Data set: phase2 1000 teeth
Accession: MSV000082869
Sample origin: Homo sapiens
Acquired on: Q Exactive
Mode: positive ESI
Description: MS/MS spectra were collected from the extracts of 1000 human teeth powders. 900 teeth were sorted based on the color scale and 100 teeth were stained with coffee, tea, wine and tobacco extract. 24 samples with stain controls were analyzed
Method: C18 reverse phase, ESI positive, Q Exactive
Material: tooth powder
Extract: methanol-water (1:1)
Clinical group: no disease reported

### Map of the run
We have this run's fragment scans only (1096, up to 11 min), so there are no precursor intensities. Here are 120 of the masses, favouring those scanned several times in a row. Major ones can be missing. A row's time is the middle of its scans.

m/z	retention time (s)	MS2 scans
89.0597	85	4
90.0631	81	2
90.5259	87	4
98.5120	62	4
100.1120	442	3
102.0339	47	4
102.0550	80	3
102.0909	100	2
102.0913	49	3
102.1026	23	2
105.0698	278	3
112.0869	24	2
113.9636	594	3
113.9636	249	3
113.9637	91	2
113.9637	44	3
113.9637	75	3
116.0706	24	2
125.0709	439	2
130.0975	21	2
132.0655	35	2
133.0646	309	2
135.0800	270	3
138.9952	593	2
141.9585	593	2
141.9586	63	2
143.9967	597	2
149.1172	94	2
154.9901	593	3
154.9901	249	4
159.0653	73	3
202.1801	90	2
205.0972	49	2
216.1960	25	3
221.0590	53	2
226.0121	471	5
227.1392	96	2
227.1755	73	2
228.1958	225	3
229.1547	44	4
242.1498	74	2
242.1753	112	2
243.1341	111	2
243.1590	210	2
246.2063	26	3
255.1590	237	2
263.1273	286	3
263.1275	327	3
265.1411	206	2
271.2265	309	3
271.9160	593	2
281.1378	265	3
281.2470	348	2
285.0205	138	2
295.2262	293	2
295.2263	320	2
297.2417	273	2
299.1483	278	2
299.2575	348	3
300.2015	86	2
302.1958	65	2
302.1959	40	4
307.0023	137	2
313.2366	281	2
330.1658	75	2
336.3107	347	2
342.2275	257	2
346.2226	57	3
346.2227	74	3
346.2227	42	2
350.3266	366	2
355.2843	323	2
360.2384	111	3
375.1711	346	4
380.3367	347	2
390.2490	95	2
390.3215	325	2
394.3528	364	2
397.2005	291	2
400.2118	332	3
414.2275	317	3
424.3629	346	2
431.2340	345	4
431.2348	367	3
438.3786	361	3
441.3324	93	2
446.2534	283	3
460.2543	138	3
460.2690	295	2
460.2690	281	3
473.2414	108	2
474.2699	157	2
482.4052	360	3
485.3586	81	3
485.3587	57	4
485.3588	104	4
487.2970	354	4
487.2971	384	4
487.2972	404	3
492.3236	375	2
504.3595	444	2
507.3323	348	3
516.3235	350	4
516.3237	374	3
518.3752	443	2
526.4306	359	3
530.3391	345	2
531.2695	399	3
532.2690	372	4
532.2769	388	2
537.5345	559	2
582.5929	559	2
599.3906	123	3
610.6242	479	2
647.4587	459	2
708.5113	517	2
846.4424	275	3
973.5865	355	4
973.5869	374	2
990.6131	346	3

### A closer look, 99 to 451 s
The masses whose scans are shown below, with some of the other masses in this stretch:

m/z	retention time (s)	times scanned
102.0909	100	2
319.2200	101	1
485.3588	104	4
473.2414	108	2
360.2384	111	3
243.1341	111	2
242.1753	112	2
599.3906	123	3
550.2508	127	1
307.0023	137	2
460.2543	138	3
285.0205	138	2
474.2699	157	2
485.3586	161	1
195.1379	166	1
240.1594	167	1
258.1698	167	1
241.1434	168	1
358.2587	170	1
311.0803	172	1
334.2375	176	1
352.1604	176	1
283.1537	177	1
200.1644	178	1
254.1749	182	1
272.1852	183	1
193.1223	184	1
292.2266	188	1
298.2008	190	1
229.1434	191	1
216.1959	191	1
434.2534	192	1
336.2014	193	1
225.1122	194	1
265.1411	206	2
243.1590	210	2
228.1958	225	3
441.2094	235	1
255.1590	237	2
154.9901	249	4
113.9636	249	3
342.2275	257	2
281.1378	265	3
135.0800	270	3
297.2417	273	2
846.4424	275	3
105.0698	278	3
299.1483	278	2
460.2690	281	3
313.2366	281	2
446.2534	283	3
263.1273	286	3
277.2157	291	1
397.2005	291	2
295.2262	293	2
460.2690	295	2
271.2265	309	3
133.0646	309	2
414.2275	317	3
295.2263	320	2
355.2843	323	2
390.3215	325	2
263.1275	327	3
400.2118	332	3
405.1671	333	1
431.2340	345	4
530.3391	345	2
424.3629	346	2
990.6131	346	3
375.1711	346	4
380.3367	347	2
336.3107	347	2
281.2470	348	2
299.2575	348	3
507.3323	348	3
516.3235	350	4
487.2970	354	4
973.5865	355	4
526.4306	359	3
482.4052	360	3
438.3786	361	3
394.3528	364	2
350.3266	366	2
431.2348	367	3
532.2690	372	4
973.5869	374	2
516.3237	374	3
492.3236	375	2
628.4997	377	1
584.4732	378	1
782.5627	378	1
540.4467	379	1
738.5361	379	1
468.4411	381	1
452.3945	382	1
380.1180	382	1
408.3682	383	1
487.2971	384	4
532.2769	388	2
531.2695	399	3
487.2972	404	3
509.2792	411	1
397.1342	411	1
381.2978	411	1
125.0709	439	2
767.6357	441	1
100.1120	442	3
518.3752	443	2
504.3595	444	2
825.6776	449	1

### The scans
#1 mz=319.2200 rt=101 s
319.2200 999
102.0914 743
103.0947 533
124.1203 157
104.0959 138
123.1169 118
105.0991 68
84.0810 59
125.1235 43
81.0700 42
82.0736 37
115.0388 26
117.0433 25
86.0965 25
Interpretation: Fragments with one fitting formula: 123.1169 C9H15+, 102.0914 C5H12NO+, 84.0810 C5H10N+, 81.0700 C6H9+.

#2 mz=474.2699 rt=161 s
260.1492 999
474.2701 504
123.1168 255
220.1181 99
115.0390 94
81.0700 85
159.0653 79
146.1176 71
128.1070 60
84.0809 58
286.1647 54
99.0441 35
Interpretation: C23H40NO9+; most likely C23H39NO9 as [M+H]+. No structure assigned. Estimated probability 0.94. Class: Carboxylic acids and derivatives.
Peak formulas, by exact mass: 474.2701 precursor; 286.1647 C14H24NO5+ loss of C9H16O4; 260.1492 C12H22NO5+; 220.1181 C9H18NO5+; 159.0653 C7H11O4+; 146.1176 C7H16NO2+; 128.1070 C7H14NO+; 123.1168 C9H15+; 115.0390 C5H7O3+; 84.0809 C5H10N+; 81.0700 C6H9+
Structure candidates for C23H39NO9 [M+H]+, most likely first: 0.22 COC(=O)CCC(=O)OCCOCCN1C(C)(C)CC(OC(=O)CCC(=O)OC)CC1(C)C (in silico); 0.78 other

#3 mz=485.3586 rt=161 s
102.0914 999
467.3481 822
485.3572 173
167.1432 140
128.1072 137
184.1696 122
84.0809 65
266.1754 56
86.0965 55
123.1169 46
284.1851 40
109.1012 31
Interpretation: C26H49N2O6+; most likely C26H48N2O6 as [M+H]+. No structure assigned. Estimated probability 0.93.
Peak formulas, by exact mass: 485.3572 precursor; 467.3481 C26H47N2O5+ loss of H2O; 284.1851 C15H26NO4+; 266.1754 C15H24NO3+; 184.1696 C11H22NO+; 167.1432 C11H19O+; 128.1072 C7H14NO+; 123.1169 C9H15+; 102.0914 C5H12NO+; 86.0965 C5H12N+; 84.0809 C5H10N+
Structure candidates for C26H48N2O6 [M+H]+, most likely first: 0.21 CC1(C)CC(OC(=O)CCC(=O)OC2CC(C)(C)N(CCO)C(C)(C)C2)CC(C)(C)N1CCO; 0.06 CC(O)N1C(C)(C)CC(OC(=O)CCC(=O)OC2CC(C)(C)N(C(C)O)C(C)(C)C2)CC1(C)C; 0.73 other

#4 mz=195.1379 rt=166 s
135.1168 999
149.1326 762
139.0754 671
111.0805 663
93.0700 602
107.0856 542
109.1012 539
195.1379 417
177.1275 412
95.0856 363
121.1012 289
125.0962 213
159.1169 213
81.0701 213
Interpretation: Composition C12H19O2+; not identified further. Estimated probability 1.00.
Peak formulas, by exact mass: 195.1379 precursor; 177.1275 C12H17O+ loss of H2O; 159.1169 C12H15+ loss of 2 H2O; 149.1326 C11H17+ loss of CH2O2; 139.0754 C8H11O2+ loss of C4H8; 135.1168 C10H15+ loss of C2H4O2; 125.0962 C8H13O+ loss of C4H6O; 121.1012 C9H13+ loss of C3H6O2; 111.0805 C7H11O+ loss of C5H8O; 109.1012 C8H13+ loss of C4H6O2; 107.0856 C8H11+ loss of C4H8O2; 95.0856 C7H11+ loss of C5H8O2; 93.0700 C7H9+ loss of C5H10O2; 81.0701 C6H9+ loss of C6H10O2

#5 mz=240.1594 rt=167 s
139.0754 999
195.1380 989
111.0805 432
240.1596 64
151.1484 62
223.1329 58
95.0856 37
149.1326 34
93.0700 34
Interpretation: Composition C13H22NO3+; not identified further. Estimated probability 0.99.
Peak formulas, by exact mass: 240.1596 precursor; 223.1329 C13H19O3+ loss of NH3; 195.1380 C12H19O2+ loss of CH3NO; 151.1484 C11H19+ loss of C2H3NO3; 139.0754 C8H11O2+ loss of C5H11NO; 111.0805 C7H11O+ loss of C6H11NO2

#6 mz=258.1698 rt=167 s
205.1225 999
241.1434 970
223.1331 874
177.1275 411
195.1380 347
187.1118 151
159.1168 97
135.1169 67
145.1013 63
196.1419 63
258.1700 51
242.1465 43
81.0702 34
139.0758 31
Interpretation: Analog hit: Isolactarorufin | CC1(C)CC2C(C1)C(C)(O)C13CC1(COC3=O)C2O | [M+NH4]+ | delta -26.0157 | -C2H2. Likely C13H20O4, observed as [M+NH4]+. The formula is firmer than the structure.
Peak formulas, by exact mass: 258.1700 precursor; 241.1434 C13H21O4+ loss of NH3; 223.1331 C13H19O3+ loss of H2O + NH3; 205.1225 C13H17O2+ loss of 2 H2O + NH3; 195.1380 C12H19O2+ loss of CH5NO2; 187.1118 C13H15O+; 177.1275 C12H17O+; 159.1168 C12H15+; 145.1013 C11H13+; 135.1169 C10H15+ loss of C3H9NO4; 81.0702 C6H9+ loss of C7H15NO4

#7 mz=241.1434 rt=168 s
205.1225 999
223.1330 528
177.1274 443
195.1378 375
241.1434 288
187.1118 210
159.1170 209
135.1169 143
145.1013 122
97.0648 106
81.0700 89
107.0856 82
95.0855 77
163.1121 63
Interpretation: Elutes with scan 6, and together they fit one molecule, C13H20O4, as [M+NH4]+ there and [M+H]+ here. So this ion is probably C13H21O4+.
Peak formulas, by exact mass: 241.1434 precursor; 223.1330 C13H19O3+ loss of H2O; 205.1225 C13H17O2+ loss of 2 H2O; 195.1378 C12H19O2+ loss of CH2O2; 187.1118 C13H15O+ loss of 3 H2O; 177.1274 C12H17O+ loss of CH2O2 + H2O; 163.1121 C11H15O+ loss of C2H6O3; 159.1170 C12H15+; 145.1013 C11H13+; 135.1169 C10H15+ loss of C3H6O4; 107.0856 C8H11+ loss of C5H10O4; 97.0648 C6H9O+ loss of C7H12O3; 95.0855 C7H11+ loss of C6H10O4; 81.0700 C6H9+ loss of C7H12O4

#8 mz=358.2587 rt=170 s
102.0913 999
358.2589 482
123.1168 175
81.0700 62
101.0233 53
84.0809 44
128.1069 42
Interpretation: Ion formula probably C19H36NO5+. Estimated probability 0.61.
Peak formulas, by exact mass: 358.2589 precursor; 128.1069 C7H14NO+; 123.1168 C9H15+; 102.0913 C5H12NO+; 101.0233 C4H5O3+; 84.0809 C5H10N+; 81.0700 C6H9+
Structure candidates for C19H35NO5 [M+H]+, most likely first: 0.12 CCCCOC(=O)CCC(=O)OC1CC(C)(C)N(CCO)C(C)(C)C1 (in silico); 0.88 other

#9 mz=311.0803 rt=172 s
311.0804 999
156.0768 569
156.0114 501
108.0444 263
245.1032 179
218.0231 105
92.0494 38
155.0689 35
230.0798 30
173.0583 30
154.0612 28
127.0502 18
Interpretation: C12H14N4O4S, seen as [M+H]+. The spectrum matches Sulfadimethoxine, COc1cc(NS(=O)(=O)c2ccc(N)cc2)nc(OC)n1 (MSI level 2). Belongs to Benzene and substituted derivatives.
Peak formulas, by exact mass: 311.0804 precursor; 245.1032 C12H13N4O2+ loss of H2O2S; 218.0231 C6H8N3O4S+ loss of C6H7N; 156.0768 C6H10N3O2+ loss of C6H5NO2S; 156.0114 C6H6NO2S+ loss of C6H9N3O2; 154.0612 C6H8N3O2+ loss of C6H7NO2S; 127.0502 C5H7N2O2+ loss of C7H8N2O2S; 108.0444 C6H6NO+; 92.0494 C6H6N+

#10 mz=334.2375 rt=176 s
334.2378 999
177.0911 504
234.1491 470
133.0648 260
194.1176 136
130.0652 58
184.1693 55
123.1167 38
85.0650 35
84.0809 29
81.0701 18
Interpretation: C20H32NO3+; most likely C20H31NO3 as [M+H]+. No structure assigned. Estimated probability 0.88. Class: Benzene and substituted derivatives.
Peak formulas, by exact mass: 334.2378 precursor; 234.1491 C14H20NO2+ loss of C6H12O; 194.1176 C11H16NO2+ loss of C9H16O; 184.1693 C11H22NO+ loss of C9H10O2; 177.0911 C11H13O2+ loss of C9H19NO; 133.0648 C9H9O+; 130.0652 C9H8N+; 123.1167 C9H15+; 85.0650 C5H9O+; 84.0809 C5H10N+

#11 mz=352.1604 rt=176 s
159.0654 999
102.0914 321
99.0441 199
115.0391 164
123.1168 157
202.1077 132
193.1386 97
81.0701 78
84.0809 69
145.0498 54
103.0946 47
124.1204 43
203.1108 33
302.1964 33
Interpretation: Composition C14H26NO9+; not identified further. Estimated probability 0.99. Class: Carboxylic acids and derivatives.
Peak formulas, by exact mass: 202.1077 C9H16NO4+ loss of C5H10O5; 159.0654 C7H11O4+ loss of C7H15NO5; 145.0498 C6H9O4+; 123.1168 C9H15+; 115.0391 C5H7O3+; 99.0441 C5H7O2+; 81.0701 C6H9+

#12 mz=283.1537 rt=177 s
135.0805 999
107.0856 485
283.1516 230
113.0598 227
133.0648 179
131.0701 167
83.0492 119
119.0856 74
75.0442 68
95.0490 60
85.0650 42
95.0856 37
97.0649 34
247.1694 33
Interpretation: Ion formula probably C15H23O5+. Estimated probability 0.75.
Peak formulas, by exact mass: 283.1516 precursor; 135.0805 C9H11O+ loss of C6H12O4; 133.0648 C9H9O+ loss of C6H14O4; 131.0701 C6H11O3+ loss of C9H12O2; 119.0856 C9H11+ loss of C6H12O5; 113.0598 C6H9O2+ loss of C9H14O3; 107.0856 C8H11+ loss of C7H12O5; 95.0490 C6H7O+ loss of C9H16O4; 85.0650 C5H9O+ loss of C10H14O4; 83.0492 C5H7O+; 75.0442 C3H7O2+

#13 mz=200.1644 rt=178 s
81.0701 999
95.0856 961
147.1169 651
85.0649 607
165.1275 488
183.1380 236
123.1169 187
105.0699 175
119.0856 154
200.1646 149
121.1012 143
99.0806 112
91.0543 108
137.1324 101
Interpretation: Composition C11H22NO2+; not identified further. Estimated probability 0.96.
Peak formulas, by exact mass: 200.1646 precursor; 183.1380 C11H19O2+ loss of NH3; 165.1275 C11H17O+ loss of H2O + NH3; 147.1169 C11H15+ loss of 2 H2O + NH3; 137.1324 C10H17+ loss of CH5NO2; 123.1169 C9H15+ loss of C2H7NO2; 121.1012 C9H13+; 119.0856 C9H11+; 105.0699 C8H9+; 99.0806 C6H11O+ loss of C5H11NO; 95.0856 C7H11+ loss of C4H11NO2; 91.0543 C7H7+; 85.0649 C5H9O+ loss of C6H13NO; 81.0701 C6H9+ loss of C5H13NO2

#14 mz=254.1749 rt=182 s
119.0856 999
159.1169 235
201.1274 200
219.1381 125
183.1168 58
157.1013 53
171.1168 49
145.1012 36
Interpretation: C14H24NO3+; most likely C14H20O3 as [M+NH4]+. No structure assigned. Estimated probability 0.96.
Peak formulas, by exact mass: 219.1381 C14H19O2+ loss of H2O + NH3; 201.1274 C14H17O+ loss of 2 H2O + NH3; 183.1168 C14H15+; 171.1168 C13H15+; 159.1169 C12H15+; 157.1013 C12H13+; 119.0856 C9H11+ loss of C5H13NO3

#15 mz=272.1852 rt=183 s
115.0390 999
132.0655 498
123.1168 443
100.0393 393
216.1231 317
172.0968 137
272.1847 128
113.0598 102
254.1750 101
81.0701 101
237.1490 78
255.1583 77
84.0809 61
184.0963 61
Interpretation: C14H26NO4+; most likely C14H25NO4 as [M+H]+. No structure assigned. Estimated probability 0.99. Class: Fatty Acyls.
Peak formulas, by exact mass: 272.1847 precursor; 255.1583 C14H23O4+ loss of NH3; 254.1750 C14H24NO3+ loss of H2O; 237.1490 C14H21O3+ loss of H2O + NH3; 216.1231 C10H18NO4+ loss of C4H8; 184.0963 C9H14NO3+ loss of C5H12O; 172.0968 C8H14NO3+ loss of C6H12O; 132.0655 C5H10NO3+ loss of C9H16O; 123.1168 C9H15+ loss of C5H11NO4; 115.0390 C5H7O3+ loss of C9H19NO; 113.0598 C6H9O2+ loss of C8H17NO2; 100.0393 C4H6NO2+ loss of C10H20O2; 84.0809 C5H10N+ loss of C9H16O4; 81.0701 C6H9+ loss of C8H17NO4
Structure candidates for C14H25NO4 [M+H]+, most likely first: 0.18 COC(=O)CCC(=O)N1C(C)(C)CC(O)CC1(C)C (in silico); 0.03 COC(=O)CCC(=O)OC1CC(C)(C)NC(C)(C)C1; 0.79 other

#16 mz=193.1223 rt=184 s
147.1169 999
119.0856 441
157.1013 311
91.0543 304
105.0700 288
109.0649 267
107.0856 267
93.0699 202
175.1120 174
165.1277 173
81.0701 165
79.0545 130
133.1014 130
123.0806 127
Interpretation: Composition C12H17O2+; not identified further. Estimated probability 1.00.
Peak formulas, by exact mass: 175.1120 C12H15O+ loss of H2O; 165.1277 C11H17O+ loss of CO; 157.1013 C12H13+ loss of 2 H2O; 147.1169 C11H15+ loss of CH2O2; 133.1014 C10H13+ loss of C2H4O2; 123.0806 C8H11O+ loss of C4H6O; 119.0856 C9H11+ loss of C3H6O2; 109.0649 C7H9O+ loss of C5H8O; 107.0856 C8H11+ loss of C4H6O2; 105.0700 C8H9+ loss of C4H8O2; 93.0699 C7H9+ loss of C5H8O2; 91.0543 C7H7+ loss of C5H10O2; 81.0701 C6H9+ loss of C6H8O2; 79.0545 C6H7+ loss of C6H10O2

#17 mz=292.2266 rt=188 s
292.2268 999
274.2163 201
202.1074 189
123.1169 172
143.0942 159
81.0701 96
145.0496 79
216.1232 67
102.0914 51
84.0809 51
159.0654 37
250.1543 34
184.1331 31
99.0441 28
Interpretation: Composition C18H30NO2+; not identified further. Estimated probability 0.97.
Peak formulas, by exact mass: 292.2268 precursor; 274.2163 C18H28NO+ loss of H2O; 184.1331 C10H18NO2+ loss of C8H12; 123.1169 C9H15+ loss of C9H15NO2; 102.0914 C5H12NO+ loss of C13H18O; 99.0441 C5H7O2+ loss of C13H23N; 84.0809 C5H10N+; 81.0701 C6H9+

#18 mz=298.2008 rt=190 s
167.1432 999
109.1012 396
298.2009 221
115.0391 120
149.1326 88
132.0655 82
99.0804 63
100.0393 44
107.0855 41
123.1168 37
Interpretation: Ion formula probably C16H28NO4+. Estimated probability 0.85.
Peak formulas, by exact mass: 298.2009 precursor; 167.1432 C11H19O+ loss of C5H9NO3; 149.1326 C11H17+ loss of C5H11NO4; 132.0655 C5H10NO3+ loss of C11H18O; 115.0391 C5H7O3+ loss of C11H21NO; 109.1012 C8H13+ loss of C8H15NO4; 107.0855 C8H11+ loss of C8H17NO4; 100.0393 C4H6NO2+ loss of C12H22O2; 99.0804 C6H11O+ loss of C10H17NO3

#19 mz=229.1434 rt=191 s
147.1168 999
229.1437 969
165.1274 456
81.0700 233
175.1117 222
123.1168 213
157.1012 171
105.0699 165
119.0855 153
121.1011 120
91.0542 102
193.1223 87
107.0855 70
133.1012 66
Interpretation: [M+H]+ of C12H20O4. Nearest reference: FA 12:2;O2; the fit is partial. Class: fatty acid.
Peak formulas, by exact mass: 229.1437 precursor; 193.1223 C12H17O2+ loss of 2 H2O; 175.1117 C12H15O+ loss of 3 H2O; 165.1274 C11H17O+ loss of CH2O2 + H2O; 157.1012 C12H13+; 147.1168 C11H15+; 133.1012 C10H13+; 123.1168 C9H15+ loss of C3H6O4; 121.1011 C9H13+ loss of C3H8O4; 119.0855 C9H11+; 107.0855 C8H11+ loss of C4H10O4; 105.0699 C8H9+; 91.0542 C7H7+; 81.0700 C6H9+ loss of C6H12O4

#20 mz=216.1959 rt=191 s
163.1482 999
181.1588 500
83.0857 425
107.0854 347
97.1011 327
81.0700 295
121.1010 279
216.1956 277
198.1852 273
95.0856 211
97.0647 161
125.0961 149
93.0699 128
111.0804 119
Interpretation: Composition C12H26NO2+; not identified further. Estimated probability 1.00.
Peak formulas, by exact mass: 216.1956 precursor; 198.1852 C12H24NO+ loss of H2O; 181.1588 C12H21O+ loss of H2O + NH3; 163.1482 C12H19+ loss of 2 H2O + NH3; 121.1010 C9H13+; 111.0804 C7H11O+; 107.0854 C8H11+; 97.1011 C7H13+ loss of C5H13NO2; 97.0647 C6H9O+; 95.0856 C7H11+; 93.0699 C7H9+; 83.0857 C6H11+ loss of C6H15NO2; 81.0700 C6H9+

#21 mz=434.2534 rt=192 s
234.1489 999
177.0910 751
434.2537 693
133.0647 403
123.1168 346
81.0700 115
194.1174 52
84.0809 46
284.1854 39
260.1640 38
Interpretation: Ion formula probably C24H36NO6+. Another ion of the same compound would help confirm this. Estimated probability 0.65.
Peak formulas, by exact mass: 434.2537 precursor; 234.1489 C14H20NO2+; 194.1174 C11H16NO2+; 177.0910 C11H13O2+; 133.0647 C9H9O+; 123.1168 C9H15+; 84.0809 C5H10N+; 81.0700 C6H9+

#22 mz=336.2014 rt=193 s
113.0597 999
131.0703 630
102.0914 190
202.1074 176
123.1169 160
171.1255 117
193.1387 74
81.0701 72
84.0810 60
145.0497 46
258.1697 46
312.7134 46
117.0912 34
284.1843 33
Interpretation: Ion formula probably C15H30NO7+. Another ion of the same compound would help confirm this. Estimated probability 0.68.
Peak formulas, by exact mass: 258.1697 C13H24NO4+ loss of C2H6O3; 202.1074 C9H16NO4+ loss of C6H14O3; 145.0497 C6H9O4+ loss of C9H21NO3; 131.0703 C6H11O3+; 123.1169 C9H15+; 113.0597 C6H9O2+; 81.0701 C6H9+

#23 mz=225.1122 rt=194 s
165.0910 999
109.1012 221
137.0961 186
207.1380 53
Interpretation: Composition C12H17O4+; not identified further. Estimated probability 1.00.
Peak formulas, by exact mass: 165.0910 C10H13O2+ loss of C2H4O2; 137.0961 C9H13O+ loss of C3H4O3; 109.1012 C8H13+ loss of C4H4O4

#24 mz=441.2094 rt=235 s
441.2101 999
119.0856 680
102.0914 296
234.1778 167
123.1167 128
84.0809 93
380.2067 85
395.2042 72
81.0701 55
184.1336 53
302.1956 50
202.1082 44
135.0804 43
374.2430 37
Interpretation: Losses from the precursor: CH2O2 to 395.2042. Fragments with one fitting formula: 135.0804 C9H11O+, 123.1167 C9H15+, 119.0856 C9H11+, 102.0914 C5H12NO+, 84.0809 C5H10N+, 81.0701 C6H9+.

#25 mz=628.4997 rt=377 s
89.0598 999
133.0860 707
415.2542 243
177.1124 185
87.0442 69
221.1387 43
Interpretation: Tentatively CCCCCCCCCCCCCCOCCOCCOCCOCCOCCOCCOCCOCCOCCO or a related isomer (C32H66O10, [M+NH4]+). Estimated probability 0.66. Class: Organooxygen compounds.
Peak formulas, by exact mass: 415.2542 C18H39O10+; 221.1387 C10H21O5+; 177.1124 C8H17O4+; 133.0860 C6H13O3+; 89.0598 C4H9O2+; 87.0442 C4H7O2+

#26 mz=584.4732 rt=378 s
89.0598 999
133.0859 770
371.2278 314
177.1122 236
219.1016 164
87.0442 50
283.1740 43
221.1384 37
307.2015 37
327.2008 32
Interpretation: Tentatively CCCCCCCCCCCCCCOCCOCCOCCOCCOCCOCCOCCOCCO or a related isomer (C30H62O9, [M+NH4]+). Estimated probability 0.59. Class: Organooxygen compounds.
Peak formulas, by exact mass: 371.2278 C16H35O9+; 283.1740 C12H27O7+; 219.1016 C13H15O3+; 177.1122 C8H17O4+; 133.0859 C6H13O3+; 89.0598 C4H9O2+; 87.0442 C4H7O2+

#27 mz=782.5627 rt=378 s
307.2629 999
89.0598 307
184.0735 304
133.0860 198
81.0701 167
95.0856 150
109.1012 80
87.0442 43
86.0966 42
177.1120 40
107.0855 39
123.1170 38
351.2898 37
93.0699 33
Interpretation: Fragments with one fitting formula: 133.0860 C6H13O3+, 109.1012 C8H13+, 95.0856 C7H11+, 89.0598 C4H9O2+, 81.0701 C6H9+. Possible markers: 133.0860 (polyethylene glycol unit), 89.0598 (polyethylene glycol unit).

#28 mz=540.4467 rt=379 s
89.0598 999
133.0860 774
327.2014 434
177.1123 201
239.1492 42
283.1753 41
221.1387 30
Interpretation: Tentatively CCCCCCCCCCCCCCOCCOCCOCCOCCOCCOCCOCCO or a related isomer (C28H58O8, [M+NH4]+). Estimated probability 0.61. Class: Organooxygen compounds.
Peak formulas, by exact mass: 327.2014 C14H31O8+; 283.1753 C12H27O7+; 239.1492 C10H23O6+

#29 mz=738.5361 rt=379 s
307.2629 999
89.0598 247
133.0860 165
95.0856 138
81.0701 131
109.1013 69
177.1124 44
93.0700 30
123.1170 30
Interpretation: Tentatively CCCCCC=CCC=CCCCCCCCC(=O)OCCOCCOCCOCCOCCOCCOCCOCCOCCOCCO or a related isomer (C38H72O12, [M+NH4]+). Estimated probability 0.66.
Peak formulas, by exact mass: 307.2629 C20H35O2+; 177.1124 C8H17O4+; 133.0860 C6H13O3+; 109.1013 C8H13+; 95.0856 C7H11+; 89.0598 C4H9O2+; 81.0701 C6H9+

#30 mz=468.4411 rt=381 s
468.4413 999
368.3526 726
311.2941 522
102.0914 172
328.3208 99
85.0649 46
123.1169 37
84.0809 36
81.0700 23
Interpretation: Likely CCCCCCCCCCCCCCCCCC(=O)OCCN1C(C)(C)CC(O)CC1(C)C or a close isomer (C29H57NO3, [M+H]+). Estimated probability 0.71. Class: Fatty Acyls.
Peak formulas, by exact mass: 468.4413 precursor; 368.3526 C23H46NO2+ loss of C6H12O; 328.3208 C20H42NO2+ loss of C9H16O; 311.2941 C20H39O2+ loss of C9H19NO; 123.1169 C9H15+; 102.0914 C5H12NO+; 85.0649 C5H9O+; 84.0809 C5H10N+

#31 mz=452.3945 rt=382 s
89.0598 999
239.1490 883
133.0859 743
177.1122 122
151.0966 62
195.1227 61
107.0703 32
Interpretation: Likely CCCCCCCCCCCCCCOCCOCCOCCOCCOCCO or a close isomer (C24H50O6, [M+NH4]+). Estimated probability 0.75. Class: Organooxygen compounds.
Peak formulas, by exact mass: 239.1490 C10H23O6+; 195.1227 C8H19O5+; 151.0966 C6H15O4+

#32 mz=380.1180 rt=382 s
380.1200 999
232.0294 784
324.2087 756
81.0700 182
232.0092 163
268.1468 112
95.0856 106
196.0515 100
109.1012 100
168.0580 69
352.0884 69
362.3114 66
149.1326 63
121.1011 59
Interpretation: Fragments with one fitting formula: 149.1326 C11H17+, 121.1011 C9H13+, 109.1012 C8H13+, 95.0856 C7H11+, 81.0700 C6H9+.

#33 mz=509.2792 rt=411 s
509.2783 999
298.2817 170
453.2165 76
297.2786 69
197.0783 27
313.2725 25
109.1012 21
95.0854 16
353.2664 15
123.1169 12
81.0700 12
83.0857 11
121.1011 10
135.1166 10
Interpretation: Ion formula probably C29H43NaO4P+. Another ion of the same compound would help confirm this.

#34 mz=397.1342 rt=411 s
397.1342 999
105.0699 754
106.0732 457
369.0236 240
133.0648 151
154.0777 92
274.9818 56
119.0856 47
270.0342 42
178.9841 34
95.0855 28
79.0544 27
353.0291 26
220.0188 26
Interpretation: Fragments with one fitting formula: 119.0856 C9H11+, 105.0699 C8H9+.

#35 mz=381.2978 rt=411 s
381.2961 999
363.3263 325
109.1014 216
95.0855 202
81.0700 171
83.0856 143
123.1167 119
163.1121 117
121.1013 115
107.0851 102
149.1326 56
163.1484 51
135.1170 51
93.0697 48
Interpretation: Ion formula probably C21H42NaO4+. Estimated probability 0.78.
Peak formulas, by exact mass: 381.2961 precursor; 163.1484 C12H19+; 163.1121 C11H15O+; 149.1326 C11H17+; 135.1170 C10H15+; 123.1167 C9H15+; 121.1013 C9H13+; 109.1014 C8H13+; 107.0851 C8H11+; 95.0855 C7H11+; 93.0697 C7H9+; 83.0856 C6H11+; 81.0700 C6H9+

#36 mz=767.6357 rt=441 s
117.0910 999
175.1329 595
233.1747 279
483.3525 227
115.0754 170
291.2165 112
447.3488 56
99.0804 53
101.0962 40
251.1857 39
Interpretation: Fragments with one fitting formula: 117.0910 C6H13O2+, 115.0754 C6H11O2+, 99.0804 C6H11O+.

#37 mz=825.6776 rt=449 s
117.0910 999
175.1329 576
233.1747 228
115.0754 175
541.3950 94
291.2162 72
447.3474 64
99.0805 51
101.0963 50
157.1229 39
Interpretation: Fragments with one fitting formula: 117.0910 C6H13O2+, 115.0754 C6H11O2+, 99.0805 C6H11O+.

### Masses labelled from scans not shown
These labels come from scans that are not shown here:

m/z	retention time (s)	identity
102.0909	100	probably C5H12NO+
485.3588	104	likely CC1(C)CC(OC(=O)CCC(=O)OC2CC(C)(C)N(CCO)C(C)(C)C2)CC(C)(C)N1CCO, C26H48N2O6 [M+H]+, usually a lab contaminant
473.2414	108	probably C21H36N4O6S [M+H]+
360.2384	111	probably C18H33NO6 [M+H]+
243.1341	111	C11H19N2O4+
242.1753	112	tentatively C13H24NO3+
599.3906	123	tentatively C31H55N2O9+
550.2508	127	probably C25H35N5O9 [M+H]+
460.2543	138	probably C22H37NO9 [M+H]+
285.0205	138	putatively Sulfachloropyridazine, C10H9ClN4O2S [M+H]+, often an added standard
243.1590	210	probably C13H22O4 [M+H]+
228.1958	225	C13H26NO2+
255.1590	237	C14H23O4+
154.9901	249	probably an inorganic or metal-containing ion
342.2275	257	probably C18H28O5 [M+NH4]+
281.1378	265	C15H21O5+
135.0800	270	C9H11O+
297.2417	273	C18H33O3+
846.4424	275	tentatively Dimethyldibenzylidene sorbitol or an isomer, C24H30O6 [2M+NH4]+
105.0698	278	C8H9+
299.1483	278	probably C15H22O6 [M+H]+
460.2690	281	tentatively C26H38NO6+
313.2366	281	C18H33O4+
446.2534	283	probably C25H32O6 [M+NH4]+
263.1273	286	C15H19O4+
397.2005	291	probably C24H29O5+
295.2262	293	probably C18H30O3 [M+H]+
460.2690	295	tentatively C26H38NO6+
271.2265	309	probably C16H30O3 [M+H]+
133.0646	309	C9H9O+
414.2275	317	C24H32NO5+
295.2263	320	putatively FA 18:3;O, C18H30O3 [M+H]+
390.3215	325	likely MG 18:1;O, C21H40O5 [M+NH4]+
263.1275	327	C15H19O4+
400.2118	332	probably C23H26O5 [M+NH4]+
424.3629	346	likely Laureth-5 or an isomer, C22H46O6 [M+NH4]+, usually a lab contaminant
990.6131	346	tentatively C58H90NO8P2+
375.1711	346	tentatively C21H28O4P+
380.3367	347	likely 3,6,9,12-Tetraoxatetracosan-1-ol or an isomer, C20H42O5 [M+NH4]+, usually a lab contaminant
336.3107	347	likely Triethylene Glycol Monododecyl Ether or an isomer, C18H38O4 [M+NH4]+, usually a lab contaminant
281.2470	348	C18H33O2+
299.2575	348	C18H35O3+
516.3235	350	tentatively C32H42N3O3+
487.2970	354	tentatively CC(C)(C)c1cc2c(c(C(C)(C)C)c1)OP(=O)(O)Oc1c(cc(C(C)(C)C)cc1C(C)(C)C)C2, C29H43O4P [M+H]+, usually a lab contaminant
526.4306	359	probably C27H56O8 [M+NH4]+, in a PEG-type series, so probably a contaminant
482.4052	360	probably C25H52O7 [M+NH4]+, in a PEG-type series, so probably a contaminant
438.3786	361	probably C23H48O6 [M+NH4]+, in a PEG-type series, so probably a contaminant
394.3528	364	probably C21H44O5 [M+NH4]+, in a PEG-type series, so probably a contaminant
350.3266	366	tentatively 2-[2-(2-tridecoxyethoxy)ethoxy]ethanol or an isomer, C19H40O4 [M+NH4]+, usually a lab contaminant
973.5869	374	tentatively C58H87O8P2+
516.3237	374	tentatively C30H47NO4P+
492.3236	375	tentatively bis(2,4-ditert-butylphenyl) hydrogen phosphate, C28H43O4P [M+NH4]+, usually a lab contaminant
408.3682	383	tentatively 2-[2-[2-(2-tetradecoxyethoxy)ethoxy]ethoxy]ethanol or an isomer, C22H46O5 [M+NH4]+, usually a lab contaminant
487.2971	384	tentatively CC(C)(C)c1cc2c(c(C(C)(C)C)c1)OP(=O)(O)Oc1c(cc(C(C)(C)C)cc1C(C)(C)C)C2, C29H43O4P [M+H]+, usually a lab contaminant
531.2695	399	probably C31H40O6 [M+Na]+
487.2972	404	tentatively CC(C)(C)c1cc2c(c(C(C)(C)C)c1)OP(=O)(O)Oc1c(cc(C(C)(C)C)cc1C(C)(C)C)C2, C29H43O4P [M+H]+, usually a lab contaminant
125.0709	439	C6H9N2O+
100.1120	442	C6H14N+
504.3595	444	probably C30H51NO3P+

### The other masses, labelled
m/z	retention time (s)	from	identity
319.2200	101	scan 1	not assigned
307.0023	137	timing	probably [M+Na]+ of the molecule that gives 285.0205 (putatively Sulfachloropyridazine), often an added standard
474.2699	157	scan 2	probably C23H39NO9 [M+H]+
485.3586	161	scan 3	probably C26H48N2O6 [M+H]+
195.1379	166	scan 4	C12H19O2+
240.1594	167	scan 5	C13H22NO3+
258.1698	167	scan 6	probably C13H20O4 [M+NH4]+
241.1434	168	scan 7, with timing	probably [M+H]+ of the molecule that gives 258.1698 (C13H20O4)
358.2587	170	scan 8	tentatively C19H36NO5+
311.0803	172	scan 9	putatively Sulfadimethoxine, C12H14N4O4S [M+H]+, often an added standard
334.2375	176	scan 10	probably C20H31NO3 [M+H]+
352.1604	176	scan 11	C14H26NO9+
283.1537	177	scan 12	tentatively C15H23O5+
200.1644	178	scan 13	C11H22NO2+
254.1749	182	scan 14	probably C14H20O3 [M+NH4]+
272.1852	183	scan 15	probably C14H25NO4 [M+H]+
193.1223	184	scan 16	C12H17O2+
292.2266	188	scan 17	C18H30NO2+
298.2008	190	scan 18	tentatively C16H28NO4+
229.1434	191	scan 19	tentatively FA 12:2;O2 or an isomer, C12H20O4 [M+H]+
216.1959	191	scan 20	C12H26NO2+
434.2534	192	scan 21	tentatively C24H36NO6+
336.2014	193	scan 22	tentatively C15H30NO7+
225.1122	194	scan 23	C12H17O4+
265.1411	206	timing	probably [M+Na]+ of the molecule that gives 243.1590 (C13H22O4)
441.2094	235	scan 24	not assigned
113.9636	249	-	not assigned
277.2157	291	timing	probably [M+H-H2O]+ of the molecule that gives 295.2262 (C18H30O3)
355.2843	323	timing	probably [M+H-H2O]+ of the molecule that gives 390.3215 (likely MG 18:1;O)
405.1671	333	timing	probably [M+Na]+ of the molecule that gives 400.2118 (C23H26O5)
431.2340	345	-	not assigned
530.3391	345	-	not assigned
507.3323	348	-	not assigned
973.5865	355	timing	probably [2M+H]+ of the molecule that gives 487.2970 (C29H43O4P), usually a lab contaminant
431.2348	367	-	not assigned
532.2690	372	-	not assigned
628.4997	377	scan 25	tentatively CCCCCCCCCCCCCCOCCOCCOCCOCCOCCOCCOCCOCCOCCO or an isomer, C32H66O10 [M+NH4]+, usually a lab contaminant
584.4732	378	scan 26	tentatively CCCCCCCCCCCCCCOCCOCCOCCOCCOCCOCCOCCOCCO or an isomer, C30H62O9 [M+NH4]+, usually a lab contaminant
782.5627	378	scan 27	not assigned
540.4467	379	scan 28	tentatively CCCCCCCCCCCCCCOCCOCCOCCOCCOCCOCCOCCO or an isomer, C28H58O8 [M+NH4]+, usually a lab contaminant
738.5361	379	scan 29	tentatively CCCCCC=CCC=CCCCCCCCC(=O)OCCOCCOCCOCCOCCOCCOCCOCCOCCOCCO or an isomer, C38H72O12 [M+NH4]+, usually a lab contaminant
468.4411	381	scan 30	likely CCCCCCCCCCCCCCCCCC(=O)OCCN1C(C)(C)CC(O)CC1(C)C or an isomer, C29H57NO3 [M+H]+, usually a lab contaminant
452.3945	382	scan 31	likely CCCCCCCCCCCCCCOCCOCCOCCOCCOCCO or an isomer, C24H50O6 [M+NH4]+, usually a lab contaminant
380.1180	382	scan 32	not assigned
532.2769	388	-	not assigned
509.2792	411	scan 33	tentatively C29H43NaO4P+
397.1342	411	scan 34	not assigned
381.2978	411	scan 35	tentatively C21H42NaO4+
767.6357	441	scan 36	not assigned
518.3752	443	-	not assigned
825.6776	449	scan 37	not assigned

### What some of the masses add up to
- At 138 s, 2 masses probably come from one molecule, putatively Sulfachloropyridazine (C10H9ClN4O2S), often an added standard: 285.0205 [M+H]+ and 307.0023 [M+Na]+.
- At 167 s, 2 masses probably come from one molecule, C13H20O4: 258.1698 [M+NH4]+ and 241.1434 [M+H]+.
- At 210 s, 2 masses probably come from one molecule, C13H22O4: 243.1590 [M+H]+ and 265.1411 [M+Na]+.
- At 293 s, 2 masses probably come from one molecule, C18H30O3: 295.2262 [M+H]+ and 277.2157 [M+H-H2O]+.
- At 325 s, 2 masses probably come from one molecule, likely MG 18:1;O (C21H40O5): 390.3215 [M+NH4]+ and 355.2843 [M+H-H2O]+.
- At 332 s, 2 masses probably come from one molecule, C23H26O5: 400.2118 [M+NH4]+ and 405.1671 [M+Na]+.
- At 354 s, 2 masses probably come from one molecule, tentatively CC(C)(C)c1cc2c(c(C(C)(C)C)c1)OP(=O)(O)Oc1c(cc(C(C)(C)C)cc1C(C)(C)C)C2 (C29H43O4P), usually a lab contaminant: 487.2970 [M+H]+ and 973.5865 [2M+H]+.